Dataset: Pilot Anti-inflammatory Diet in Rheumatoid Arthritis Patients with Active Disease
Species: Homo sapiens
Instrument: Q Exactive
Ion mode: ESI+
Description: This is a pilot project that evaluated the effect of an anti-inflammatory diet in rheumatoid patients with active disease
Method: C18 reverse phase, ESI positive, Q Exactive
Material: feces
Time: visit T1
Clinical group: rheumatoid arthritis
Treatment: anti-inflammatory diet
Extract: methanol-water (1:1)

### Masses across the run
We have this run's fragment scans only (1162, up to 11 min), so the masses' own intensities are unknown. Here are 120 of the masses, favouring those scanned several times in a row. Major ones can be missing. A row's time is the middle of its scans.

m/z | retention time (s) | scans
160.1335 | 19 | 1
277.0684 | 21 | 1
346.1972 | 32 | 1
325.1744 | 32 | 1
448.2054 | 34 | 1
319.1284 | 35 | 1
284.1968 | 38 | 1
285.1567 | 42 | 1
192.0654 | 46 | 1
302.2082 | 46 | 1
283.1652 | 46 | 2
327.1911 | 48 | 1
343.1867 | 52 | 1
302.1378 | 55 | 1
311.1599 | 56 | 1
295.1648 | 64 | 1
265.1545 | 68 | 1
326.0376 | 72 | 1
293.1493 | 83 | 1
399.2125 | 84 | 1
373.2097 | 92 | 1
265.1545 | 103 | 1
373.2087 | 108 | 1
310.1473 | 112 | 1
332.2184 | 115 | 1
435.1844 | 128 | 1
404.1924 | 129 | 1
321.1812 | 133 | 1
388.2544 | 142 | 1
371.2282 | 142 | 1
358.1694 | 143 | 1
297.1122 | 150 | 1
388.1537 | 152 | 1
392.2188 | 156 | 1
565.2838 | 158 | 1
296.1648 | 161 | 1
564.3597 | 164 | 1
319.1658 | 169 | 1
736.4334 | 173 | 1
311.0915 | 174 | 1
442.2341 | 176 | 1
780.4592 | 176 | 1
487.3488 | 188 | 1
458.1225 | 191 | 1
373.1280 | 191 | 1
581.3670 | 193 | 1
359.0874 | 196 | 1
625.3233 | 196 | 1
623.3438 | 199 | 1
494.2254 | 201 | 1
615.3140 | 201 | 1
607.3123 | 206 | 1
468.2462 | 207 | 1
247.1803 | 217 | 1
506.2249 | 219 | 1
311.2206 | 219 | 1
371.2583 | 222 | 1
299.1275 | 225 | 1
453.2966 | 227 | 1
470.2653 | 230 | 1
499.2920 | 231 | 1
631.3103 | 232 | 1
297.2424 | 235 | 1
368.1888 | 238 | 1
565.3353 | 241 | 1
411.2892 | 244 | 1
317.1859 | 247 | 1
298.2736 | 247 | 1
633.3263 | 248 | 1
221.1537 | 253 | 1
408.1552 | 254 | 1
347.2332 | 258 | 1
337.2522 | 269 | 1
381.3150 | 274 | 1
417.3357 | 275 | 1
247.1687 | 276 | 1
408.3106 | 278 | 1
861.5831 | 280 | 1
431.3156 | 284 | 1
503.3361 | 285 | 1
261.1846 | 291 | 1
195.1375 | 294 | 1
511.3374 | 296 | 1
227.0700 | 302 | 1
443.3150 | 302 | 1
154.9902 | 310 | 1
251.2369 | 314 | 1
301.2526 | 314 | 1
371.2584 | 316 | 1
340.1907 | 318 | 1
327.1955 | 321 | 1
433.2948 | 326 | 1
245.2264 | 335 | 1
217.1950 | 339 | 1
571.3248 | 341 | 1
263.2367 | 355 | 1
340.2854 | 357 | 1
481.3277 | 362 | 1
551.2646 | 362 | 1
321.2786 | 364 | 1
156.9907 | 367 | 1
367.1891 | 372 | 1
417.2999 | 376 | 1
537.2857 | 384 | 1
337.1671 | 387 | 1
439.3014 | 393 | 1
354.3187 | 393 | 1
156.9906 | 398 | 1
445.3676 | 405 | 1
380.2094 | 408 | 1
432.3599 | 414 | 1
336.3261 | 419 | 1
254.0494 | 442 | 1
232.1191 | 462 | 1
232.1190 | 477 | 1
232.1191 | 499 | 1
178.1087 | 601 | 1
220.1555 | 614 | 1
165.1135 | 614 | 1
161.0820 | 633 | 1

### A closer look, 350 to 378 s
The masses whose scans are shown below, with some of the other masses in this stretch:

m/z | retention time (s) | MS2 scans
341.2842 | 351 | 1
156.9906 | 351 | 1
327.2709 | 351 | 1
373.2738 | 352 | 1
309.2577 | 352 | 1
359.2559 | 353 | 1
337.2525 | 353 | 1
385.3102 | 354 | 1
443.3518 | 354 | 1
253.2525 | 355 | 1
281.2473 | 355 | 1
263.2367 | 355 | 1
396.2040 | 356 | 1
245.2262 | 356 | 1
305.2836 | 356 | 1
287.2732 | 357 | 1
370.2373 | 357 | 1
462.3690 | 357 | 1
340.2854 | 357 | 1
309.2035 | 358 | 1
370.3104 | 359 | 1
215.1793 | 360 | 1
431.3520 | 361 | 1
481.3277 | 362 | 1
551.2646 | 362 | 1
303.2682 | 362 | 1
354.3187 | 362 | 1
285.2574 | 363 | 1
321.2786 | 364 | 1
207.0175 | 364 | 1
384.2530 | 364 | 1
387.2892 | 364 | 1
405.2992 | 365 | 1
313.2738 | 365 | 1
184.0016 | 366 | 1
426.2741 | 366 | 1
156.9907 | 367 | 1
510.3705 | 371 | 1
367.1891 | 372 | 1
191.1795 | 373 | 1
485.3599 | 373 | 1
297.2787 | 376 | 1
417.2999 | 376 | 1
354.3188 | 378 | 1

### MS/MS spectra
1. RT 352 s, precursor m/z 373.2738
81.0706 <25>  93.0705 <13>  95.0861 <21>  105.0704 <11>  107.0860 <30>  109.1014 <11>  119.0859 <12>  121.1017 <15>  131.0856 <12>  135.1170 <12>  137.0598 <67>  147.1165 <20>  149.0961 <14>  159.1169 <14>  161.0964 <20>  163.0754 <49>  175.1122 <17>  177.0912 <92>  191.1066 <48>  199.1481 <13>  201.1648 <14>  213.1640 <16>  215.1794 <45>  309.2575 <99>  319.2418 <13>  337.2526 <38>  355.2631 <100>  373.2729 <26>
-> Composition C24H37O3+; not identified further.
Fragment ions:
373.2729 C24H37O3+ precursor
355.2631 C24H35O2+ loss of H2O
337.2526 C24H33O+ loss of 2 H2O
319.2418 C24H31+ loss of 3 H2O
309.2575 C23H33+ loss of CH2O2 + H2O
215.1794 C16H23+ loss of C8H14O3
213.1640 C16H21+ loss of C8H16O3
201.1648 C15H21+ loss of C9H16O3
199.1481 C15H19+ loss of C9H18O3
191.1066 C12H15O2+ loss of C12H22O
177.0912 C11H13O2+ loss of C13H24O
175.1122 C12H15O+ loss of C12H22O2
163.0754 C10H11O2+
161.0964 C11H13O+
159.1169 C12H15+
149.0961 C10H13O+
147.1165 C11H15+
137.0598 C8H9O2+
135.1170 C10H15+
131.0856 C10H11+
121.1017 C9H13+
119.0859 C9H11+
109.1014 C8H13+
107.0860 C8H11+
105.0704 C8H9+
95.0861 C7H11+
93.0705 C7H9+
81.0706 C6H9+

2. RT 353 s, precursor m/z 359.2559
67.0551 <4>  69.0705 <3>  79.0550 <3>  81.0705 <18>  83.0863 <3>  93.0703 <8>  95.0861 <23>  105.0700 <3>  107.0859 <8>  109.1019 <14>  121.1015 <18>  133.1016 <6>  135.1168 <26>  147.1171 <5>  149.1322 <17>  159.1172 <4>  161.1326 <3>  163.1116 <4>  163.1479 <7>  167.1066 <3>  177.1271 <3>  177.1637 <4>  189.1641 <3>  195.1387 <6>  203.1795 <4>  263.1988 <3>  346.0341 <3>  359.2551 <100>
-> Ion formula probably C21H36NaO3+. Another ion of the same compound would help confirm this.
Fragment ions:
359.2551 C21H36NaO3+ precursor
263.1988 C15H28NaO2+ loss of C6H8O
203.1795 C15H23+ loss of C6H13NaO3
195.1387 C12H19O2+ loss of C9H17NaO
189.1641 C14H21+ loss of C7H15NaO3
177.1637 C13H21+ loss of C8H15NaO3
177.1271 C12H17O+ loss of C9H19NaO2
167.1066 C10H15O2+ loss of C11H21NaO
163.1479 C12H19+ loss of C9H17NaO3
163.1116 C11H15O+ loss of C10H21NaO2
161.1326 C12H17+ loss of C9H19NaO3
159.1172 C12H15+
149.1322 C11H17+
147.1171 C11H15+
135.1168 C10H15+
133.1016 C10H13+
121.1015 C9H13+
109.1019 C8H13+
107.0859 C8H11+
105.0700 C8H9+
95.0861 C7H11+
93.0703 C7H9+
83.0863 C6H11+
81.0705 C6H9+
79.0550 C6H7+
69.0705 C5H9+
67.0551 C5H7+

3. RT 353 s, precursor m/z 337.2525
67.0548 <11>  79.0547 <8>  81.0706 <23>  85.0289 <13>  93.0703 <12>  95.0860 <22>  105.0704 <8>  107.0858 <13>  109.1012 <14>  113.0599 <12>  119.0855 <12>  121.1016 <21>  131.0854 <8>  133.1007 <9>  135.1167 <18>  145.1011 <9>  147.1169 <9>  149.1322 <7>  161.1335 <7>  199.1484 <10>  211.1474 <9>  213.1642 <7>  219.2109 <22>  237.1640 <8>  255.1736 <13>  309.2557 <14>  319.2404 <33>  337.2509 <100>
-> Fragments with one fitting formula: 149.1322 C11H17+, 147.1169 C11H15+, 145.1011 C11H13+, 135.1167 C10H15+, 131.0854 C10H11+, 121.1016 C9H13+, 119.0855 C9H11+, 113.0599 C6H9O2+, 109.1012 C8H13+, 107.0858 C8H11+, 105.0704 C8H9+, 95.0860 C7H11+, 93.0703 C7H9+, 85.0289 C4H5O2+, 81.0706 C6H9+, 79.0547 C6H7+, 67.0548 C5H7+.

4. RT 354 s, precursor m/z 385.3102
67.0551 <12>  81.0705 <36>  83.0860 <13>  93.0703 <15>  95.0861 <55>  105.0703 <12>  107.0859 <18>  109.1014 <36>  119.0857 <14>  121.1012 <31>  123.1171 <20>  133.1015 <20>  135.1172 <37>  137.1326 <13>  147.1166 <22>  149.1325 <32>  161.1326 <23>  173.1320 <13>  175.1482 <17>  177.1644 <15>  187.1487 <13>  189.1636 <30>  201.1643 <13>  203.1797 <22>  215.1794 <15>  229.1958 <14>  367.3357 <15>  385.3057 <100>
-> Level 2: Obeticholic acid | C26H44O4 | [M+H-2H2O]+ | CCC1C(O)C2C3CCC(C(C)CCC(=O)O)C3(C)CCC2C2(C)CCC(O)CC12.
Fragment ions:
229.1958 C17H25+ loss of C9H16O2
203.1797 C15H23+ loss of C11H18O2
201.1643 C15H21+ loss of C11H20O2
189.1636 C14H21+ loss of C12H20O2
187.1487 C14H19+ loss of C12H22O2
177.1644 C13H21+
175.1482 C13H19+
173.1320 C13H17+
161.1326 C12H17+
149.1325 C11H17+
147.1166 C11H15+
137.1326 C10H17+
135.1172 C10H15+
133.1015 C10H13+
123.1171 C9H15+
121.1012 C9H13+
119.0857 C9H11+
109.1014 C8H13+
107.0859 C8H11+
105.0703 C8H9+
95.0861 C7H11+
93.0703 C7H9+
83.0860 C6H11+
81.0705 C6H9+
67.0551 C5H7+

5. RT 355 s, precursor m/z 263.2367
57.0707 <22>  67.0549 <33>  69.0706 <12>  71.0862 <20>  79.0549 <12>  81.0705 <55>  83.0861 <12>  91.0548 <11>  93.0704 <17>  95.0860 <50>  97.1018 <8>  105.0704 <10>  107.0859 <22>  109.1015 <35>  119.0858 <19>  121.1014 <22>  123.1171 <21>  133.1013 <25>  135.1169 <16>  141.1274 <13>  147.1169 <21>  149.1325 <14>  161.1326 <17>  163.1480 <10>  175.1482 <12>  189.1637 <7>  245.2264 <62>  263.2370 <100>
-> Composition C18H31O+; not identified further. Likely class: Fatty Acyls.
Fragment ions:
263.2370 C18H31O+ precursor
245.2264 C18H29+ loss of H2O
189.1637 C14H21+ loss of C4H10O
175.1482 C13H19+ loss of C5H12O
163.1480 C12H19+ loss of C6H12O
161.1326 C12H17+ loss of C6H14O
149.1325 C11H17+ loss of C7H14O
147.1169 C11H15+ loss of C7H16O
141.1274 C9H17O+ loss of C9H14
135.1169 C10H15+ loss of C8H16O
133.1013 C10H13+ loss of C8H18O
123.1171 C9H15+ loss of C9H16O
121.1014 C9H13+ loss of C9H18O
119.0858 C9H11+ loss of C9H20O
109.1015 C8H13+ loss of C10H18O
107.0859 C8H11+ loss of C10H20O
105.0704 C8H9+ loss of C10H22O
97.1018 C7H13+ loss of C11H18O
95.0860 C7H11+ loss of C11H20O
93.0704 C7H9+ loss of C11H22O
91.0548 C7H7+ loss of C11H24O
83.0861 C6H11+ loss of C12H20O
81.0705 C6H9+ loss of C12H22O
79.0549 C6H7+ loss of C12H24O
71.0862 C5H11+ loss of C13H20O
69.0706 C5H9+ loss of C13H22O
67.0549 C5H7+ loss of C13H24O
57.0707 C4H9+

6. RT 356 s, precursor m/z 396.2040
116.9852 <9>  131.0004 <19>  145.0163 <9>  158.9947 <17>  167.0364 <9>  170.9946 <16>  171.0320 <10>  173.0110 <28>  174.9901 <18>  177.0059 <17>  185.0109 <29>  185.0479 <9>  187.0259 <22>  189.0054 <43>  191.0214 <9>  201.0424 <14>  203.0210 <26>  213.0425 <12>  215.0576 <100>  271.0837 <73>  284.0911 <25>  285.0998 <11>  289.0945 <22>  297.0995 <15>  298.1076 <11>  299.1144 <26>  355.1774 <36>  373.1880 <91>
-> Reads as metal adduct ion.

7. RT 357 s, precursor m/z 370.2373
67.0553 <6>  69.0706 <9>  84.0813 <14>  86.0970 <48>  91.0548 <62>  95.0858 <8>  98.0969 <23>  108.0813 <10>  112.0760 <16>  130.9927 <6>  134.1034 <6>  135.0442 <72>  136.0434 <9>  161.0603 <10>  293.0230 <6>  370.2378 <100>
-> C23H32NO3+; most likely C23H31NO3 as [M+H]+. No structure assigned. Likely class: Benzodioxoles.
Possible structures for C23H31NO3 [M+H]+ (probability):
O=C(C=CCCCCCCC=Cc1ccc2c(c1)OCO2)N1CCCCC1: 47%
something else: 53%
Fragment ions:
370.2378 C23H32NO3+ precursor
161.0603 C10H9O2+
135.0442 C8H7O2+
112.0760 C6H10NO+
108.0813 C7H10N+
98.0969 C6H12N+
95.0858 C7H11+
91.0548 C7H7+
86.0970 C5H12N+
84.0813 C5H10N+
69.0706 C5H9+
67.0553 C5H7+

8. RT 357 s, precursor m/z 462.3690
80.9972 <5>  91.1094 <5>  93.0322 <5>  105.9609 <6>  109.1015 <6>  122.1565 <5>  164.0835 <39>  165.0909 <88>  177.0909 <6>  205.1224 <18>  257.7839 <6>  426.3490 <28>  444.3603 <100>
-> Precursor loses H2O to 444.3603, 2 H2O to 426.3490. Ranked ion formulas (unconfirmed): C27H48N3O3+, score 0.88; C25H53NO4P+, score 0.10. Top candidate: [M+H]+ of C27H47N3O3. Under C27H48N3O3+: assigned product ions: 444.3603 C27H46N3O2+, 426.3490 C27H44N3O+, 205.1224 C13H17O2+, 177.0909 C11H13O2+, 165.0909 C10H13O2+, 109.1015 C8H13+, 80.9972 C4HO2+.

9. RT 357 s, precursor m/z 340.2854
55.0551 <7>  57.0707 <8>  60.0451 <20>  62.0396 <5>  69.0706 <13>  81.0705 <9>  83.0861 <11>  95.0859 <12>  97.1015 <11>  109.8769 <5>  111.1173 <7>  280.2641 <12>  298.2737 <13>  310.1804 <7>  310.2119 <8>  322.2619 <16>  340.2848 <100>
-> Composition C20H38NO3+; not identified further.
Fragment ions:
340.2848 C20H38NO3+ precursor
298.2737 C18H36NO2+ loss of C2H2O
280.2641 C18H34NO+ loss of C2H4O2
111.1173 C8H15+
97.1015 C7H13+
95.0859 C7H11+
83.0861 C6H11+
81.0705 C6H9+
69.0706 C5H9+
60.0451 C2H6NO+
57.0707 C4H9+
55.0551 C4H7+

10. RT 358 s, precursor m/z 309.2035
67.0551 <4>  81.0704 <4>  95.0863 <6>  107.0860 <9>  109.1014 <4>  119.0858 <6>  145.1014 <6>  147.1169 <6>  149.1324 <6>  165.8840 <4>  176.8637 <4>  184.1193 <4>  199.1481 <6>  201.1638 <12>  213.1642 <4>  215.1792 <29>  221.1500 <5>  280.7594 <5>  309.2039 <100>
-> [M+Na]+ of C16H30O4, probably 2,2,4-Trimethyl-1,3-pentadienol diisobutyrate, CC(C)C(=O)OCC(C)(C)C(OC(=O)C(C)C)C(C)C. Another ion of the same compound would help confirm this.
Fragment ions:
309.2039 C16H30NaO4+ precursor
215.1792 C16H23+
213.1642 C16H21+
201.1638 C15H21+
199.1481 C15H19+
149.1324 C11H17+
147.1169 C11H15+
145.1014 C11H13+
119.0858 C9H11+
109.1014 C8H13+
107.0860 C8H11+
95.0863 C7H11+
81.0704 C6H9+
67.0551 C5H7+

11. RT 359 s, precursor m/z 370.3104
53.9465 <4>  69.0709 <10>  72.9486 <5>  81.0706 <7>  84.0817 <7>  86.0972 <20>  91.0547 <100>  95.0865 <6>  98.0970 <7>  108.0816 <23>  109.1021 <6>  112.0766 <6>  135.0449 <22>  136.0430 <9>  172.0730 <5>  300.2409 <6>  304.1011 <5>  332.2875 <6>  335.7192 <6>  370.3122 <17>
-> Composition C25H40NO+; not identified further.
Fragment ions:
370.3122 C25H40NO+ precursor
112.0766 C6H10NO+
109.1021 C8H13+
108.0816 C7H10N+
98.0970 C6H12N+
95.0865 C7H11+
91.0547 C7H7+
86.0972 C5H12N+
84.0817 C5H10N+
81.0706 C6H9+
69.0709 C5H9+

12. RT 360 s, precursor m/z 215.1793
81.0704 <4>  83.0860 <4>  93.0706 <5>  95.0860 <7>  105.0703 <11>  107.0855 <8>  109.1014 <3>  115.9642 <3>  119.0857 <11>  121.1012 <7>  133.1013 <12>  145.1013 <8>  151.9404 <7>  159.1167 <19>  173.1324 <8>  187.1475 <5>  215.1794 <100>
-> Composition C16H23+; not identified further.
Fragment ions:
215.1794 C16H23+ precursor
173.1324 C13H17+ loss of C3H6
159.1167 C12H15+ loss of C4H8
145.1013 C11H13+ loss of C5H10
133.1013 C10H13+ loss of C6H10
121.1012 C9H13+ loss of C7H10
119.0857 C9H11+ loss of C7H12
109.1014 C8H13+ loss of C8H10
107.0855 C8H11+ loss of C8H12
105.0703 C8H9+ loss of C8H14
95.0860 C7H11+ loss of C9H12
93.0706 C7H9+ loss of C9H14
83.0860 C6H11+ loss of C10H12
81.0704 C6H9+ loss of C10H14

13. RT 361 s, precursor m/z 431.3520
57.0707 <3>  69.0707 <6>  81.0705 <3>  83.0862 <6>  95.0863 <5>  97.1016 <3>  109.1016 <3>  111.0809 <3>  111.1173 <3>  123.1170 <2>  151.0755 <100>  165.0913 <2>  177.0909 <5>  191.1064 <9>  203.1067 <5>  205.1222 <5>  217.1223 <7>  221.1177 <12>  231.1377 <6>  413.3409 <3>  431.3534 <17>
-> Composition C28H47O3+; not identified further. Likely class: Prenol lipids.
Fragment ions:
431.3534 C28H47O3+ precursor
231.1377 C15H19O2+
221.1177 C13H17O3+
217.1223 C14H17O2+
205.1222 C13H17O2+
203.1067 C13H15O2+
191.1064 C12H15O2+
177.0909 C11H13O2+
151.0755 C9H11O2+
95.0863 C7H11+
83.0862 C6H11+
69.0707 C5H9+

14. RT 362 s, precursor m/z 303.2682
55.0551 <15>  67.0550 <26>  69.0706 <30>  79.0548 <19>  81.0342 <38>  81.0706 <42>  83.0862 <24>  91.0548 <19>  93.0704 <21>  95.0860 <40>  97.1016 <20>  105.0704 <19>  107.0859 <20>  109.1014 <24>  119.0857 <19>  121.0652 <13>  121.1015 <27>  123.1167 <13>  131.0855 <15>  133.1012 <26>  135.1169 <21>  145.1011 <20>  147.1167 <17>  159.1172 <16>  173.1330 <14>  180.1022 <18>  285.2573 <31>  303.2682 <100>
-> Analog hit: FA 20:3 | [M+H-H2O]+ | delta +14.0157 | +CH2. 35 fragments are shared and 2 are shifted. That gives C21H35O+. Most simply one more CH2 (methylated form or homolog), position undetermined. Treat the relationship as a lead only.
Fragment ions:
303.2682 C21H35O+ precursor
285.2573 C21H33+ loss of H2O
173.1330 C13H17+ loss of C8H18O
159.1172 C12H15+ loss of C9H20O
147.1167 C11H15+ loss of C10H20O
145.1011 C11H13+ loss of C10H22O
135.1169 C10H15+ loss of C11H20O
133.1012 C10H13+ loss of C11H22O
131.0855 C10H11+ loss of C11H24O
123.1167 C9H15+ loss of C12H20O
121.1015 C9H13+ loss of C12H22O
119.0857 C9H11+ loss of C12H24O
109.1014 C8H13+ loss of C13H22O
107.0859 C8H11+ loss of C13H24O
105.0704 C8H9+ loss of C13H26O
97.1016 C7H13+
95.0860 C7H11+
93.0704 C7H9+
91.0548 C7H7+
83.0862 C6H11+
81.0706 C6H9+
79.0548 C6H7+
69.0706 C5H9+
67.0550 C5H7+
55.0551 C4H7+

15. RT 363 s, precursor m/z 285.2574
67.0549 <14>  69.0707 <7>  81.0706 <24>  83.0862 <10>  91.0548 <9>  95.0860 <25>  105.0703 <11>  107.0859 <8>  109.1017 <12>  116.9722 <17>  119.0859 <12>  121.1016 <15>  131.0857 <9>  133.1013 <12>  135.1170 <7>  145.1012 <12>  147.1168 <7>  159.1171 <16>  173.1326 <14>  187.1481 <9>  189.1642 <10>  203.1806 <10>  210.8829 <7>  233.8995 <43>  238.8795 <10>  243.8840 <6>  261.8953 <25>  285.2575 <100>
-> Composition C21H33+; not identified further.
Fragment ions:
285.2575 C21H33+ precursor
203.1806 C15H23+ loss of C6H10
189.1642 C14H21+ loss of C7H12
187.1481 C14H19+ loss of C7H14
173.1326 C13H17+ loss of C8H16
159.1171 C12H15+ loss of C9H18
147.1168 C11H15+ loss of C10H18
145.1012 C11H13+ loss of C10H20
135.1170 C10H15+ loss of C11H18
133.1013 C10H13+ loss of C11H20
131.0857 C10H11+ loss of C11H22
121.1016 C9H13+ loss of C12H20
119.0859 C9H11+ loss of C12H22
109.1017 C8H13+ loss of C13H20
107.0859 C8H11+ loss of C13H22
105.0703 C8H9+ loss of C13H24
95.0860 C7H11+ loss of C14H22
91.0548 C7H7+ loss of C14H26
83.0862 C6H11+
81.0706 C6H9+
69.0707 C5H9+
67.0549 C5H7+

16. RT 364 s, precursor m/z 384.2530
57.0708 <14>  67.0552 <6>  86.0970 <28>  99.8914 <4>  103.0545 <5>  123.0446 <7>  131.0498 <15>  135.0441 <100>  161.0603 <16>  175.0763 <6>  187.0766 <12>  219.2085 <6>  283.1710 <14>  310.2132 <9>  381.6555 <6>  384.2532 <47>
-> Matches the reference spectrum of guineensine. Formula C24H33NO3, ion [M+H]+, structure C(CC=Cc1ccc2c(c1)OCO2)CCCCC=CC=CC(=O)NCC(C)C. The spectrum does not place double bonds or branches. (Organoheterocyclic compounds / Benzodioxoles).
Fragment ions:
384.2532 C24H34NO3+ precursor
187.0766 C12H11O2+ loss of C12H23NO
175.0763 C11H11O2+
161.0603 C10H9O2+
135.0441 C8H7O2+
131.0498 C9H7O+
123.0446 C7H7O2+
86.0970 C5H12N+
67.0552 C5H7+
57.0708 C4H9+

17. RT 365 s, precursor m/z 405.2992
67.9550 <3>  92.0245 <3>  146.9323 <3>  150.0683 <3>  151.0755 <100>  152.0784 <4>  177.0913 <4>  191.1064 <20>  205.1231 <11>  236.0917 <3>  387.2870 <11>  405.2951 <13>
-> Composition C25H41O4+; not identified further. Likely class: Prenol lipids.
Fragment ions:
205.1231 C13H17O2+
191.1064 C12H15O2+
151.0755 C9H11O2+

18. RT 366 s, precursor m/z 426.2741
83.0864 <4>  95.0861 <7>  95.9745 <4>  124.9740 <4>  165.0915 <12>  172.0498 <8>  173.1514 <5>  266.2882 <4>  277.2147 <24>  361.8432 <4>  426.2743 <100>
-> Fragments with one fitting formula: 165.0915 C10H13O2+, 95.0861 C7H11+.

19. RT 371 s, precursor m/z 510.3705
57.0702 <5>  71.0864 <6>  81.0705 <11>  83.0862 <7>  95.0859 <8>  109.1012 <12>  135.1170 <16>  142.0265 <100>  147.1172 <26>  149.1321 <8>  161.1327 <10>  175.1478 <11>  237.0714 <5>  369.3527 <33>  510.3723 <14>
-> Level 3: C29H52NO4P | [M+H]+ | CC(C)CCCC(C)C1CCC2C3CC=C4CC(OP(=O)(O)OCCN)CCC4(C)C3CCC12C or isomer.
Fragment ions:
510.3723 C29H53NO4P+ precursor
369.3527 C27H45+ loss of C2H8NO4P
175.1478 C13H19+
161.1327 C12H17+
149.1321 C11H17+
147.1172 C11H15+
142.0265 C2H9NO4P+
135.1170 C10H15+
109.1012 C8H13+
95.0859 C7H11+
83.0862 C6H11+
81.0705 C6H9+
71.0864 C5H11+

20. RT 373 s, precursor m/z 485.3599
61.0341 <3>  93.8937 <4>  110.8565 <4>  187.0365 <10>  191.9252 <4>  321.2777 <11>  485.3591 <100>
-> Ion formula probably C29H50NaO4+. Another ion of the same compound would help confirm this.
Fragment ions:
485.3591 C29H50NaO4+ precursor
321.2777 C19H38NaO2+ loss of C10H12O2
187.0365 C9H8NaO3+

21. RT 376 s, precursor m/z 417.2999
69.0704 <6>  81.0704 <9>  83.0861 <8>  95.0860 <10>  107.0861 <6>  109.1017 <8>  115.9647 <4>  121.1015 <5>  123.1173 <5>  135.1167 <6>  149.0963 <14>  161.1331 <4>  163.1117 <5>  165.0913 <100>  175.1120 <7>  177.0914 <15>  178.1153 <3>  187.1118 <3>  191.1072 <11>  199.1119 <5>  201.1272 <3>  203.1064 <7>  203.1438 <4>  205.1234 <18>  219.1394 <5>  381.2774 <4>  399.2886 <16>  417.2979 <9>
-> Composition C26H41O4+; not identified further. Likely class: Prenol lipids.
Fragment ions:
417.2979 C26H41O4+ precursor
205.1234 C13H17O2+
203.1064 C13H15O2+
199.1119 C14H15O+
191.1072 C12H15O2+
177.0914 C11H13O2+
175.1120 C12H15O+
165.0913 C10H13O2+
163.1117 C11H15O+
149.0963 C10H13O+
135.1167 C10H15+
123.1173 C9H15+
121.1015 C9H13+
109.1017 C8H13+
107.0861 C8H11+
95.0860 C7H11+
83.0861 C6H11+
81.0704 C6H9+
69.0704 C5H9+

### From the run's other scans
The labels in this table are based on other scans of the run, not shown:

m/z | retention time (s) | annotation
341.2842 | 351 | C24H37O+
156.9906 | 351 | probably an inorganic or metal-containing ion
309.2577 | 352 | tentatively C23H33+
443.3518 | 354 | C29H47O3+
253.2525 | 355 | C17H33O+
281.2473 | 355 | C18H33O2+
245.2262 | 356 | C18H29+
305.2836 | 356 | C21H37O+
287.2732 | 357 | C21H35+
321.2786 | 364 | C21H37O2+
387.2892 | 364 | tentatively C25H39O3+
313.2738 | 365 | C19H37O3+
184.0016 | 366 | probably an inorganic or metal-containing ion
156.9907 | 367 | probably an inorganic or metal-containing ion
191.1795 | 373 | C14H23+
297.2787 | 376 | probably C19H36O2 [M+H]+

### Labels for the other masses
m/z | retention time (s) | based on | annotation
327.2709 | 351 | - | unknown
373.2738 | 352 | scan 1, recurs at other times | C24H37O3+ (perhaps background, or a peak's tail)
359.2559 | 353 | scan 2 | tentatively C21H36NaO3+
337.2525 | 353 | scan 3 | unknown
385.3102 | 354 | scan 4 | putatively Obeticholic acid, C26H44O4 [M+H-2H2O]+
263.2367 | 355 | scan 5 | C18H31O+
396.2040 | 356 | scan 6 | probably a metal adduct ion
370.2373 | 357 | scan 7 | probably C23H31NO3 [M+H]+
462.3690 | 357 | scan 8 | unknown
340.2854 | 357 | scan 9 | C20H38NO3+
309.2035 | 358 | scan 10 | likely 2,2,4-Trimethyl-1,3-pentadienol diisobutyrate, C16H30O4 [M+Na]+, usually a lab contaminant
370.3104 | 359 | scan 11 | C25H40NO+
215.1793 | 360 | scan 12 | C16H23+
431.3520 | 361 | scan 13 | C28H47O3+
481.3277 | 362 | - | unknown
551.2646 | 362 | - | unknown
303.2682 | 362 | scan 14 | C21H35O+
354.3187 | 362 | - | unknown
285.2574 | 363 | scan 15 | C21H33+
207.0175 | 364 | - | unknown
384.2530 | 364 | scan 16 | putatively guineensine or an isomer, C24H33NO3 [M+H]+
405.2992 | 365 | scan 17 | C25H41O4+
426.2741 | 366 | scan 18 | unknown
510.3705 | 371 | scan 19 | tentatively CC(C)CCCC(C)C1CCC2C3CC=C4CC(OP(=O)(O)OCCN)CCC4(C)C3CCC12C or an isomer, C29H52NO4P [M+H]+
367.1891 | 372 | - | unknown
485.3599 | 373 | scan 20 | tentatively C29H50NaO4+
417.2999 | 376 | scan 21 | C26H41O4+
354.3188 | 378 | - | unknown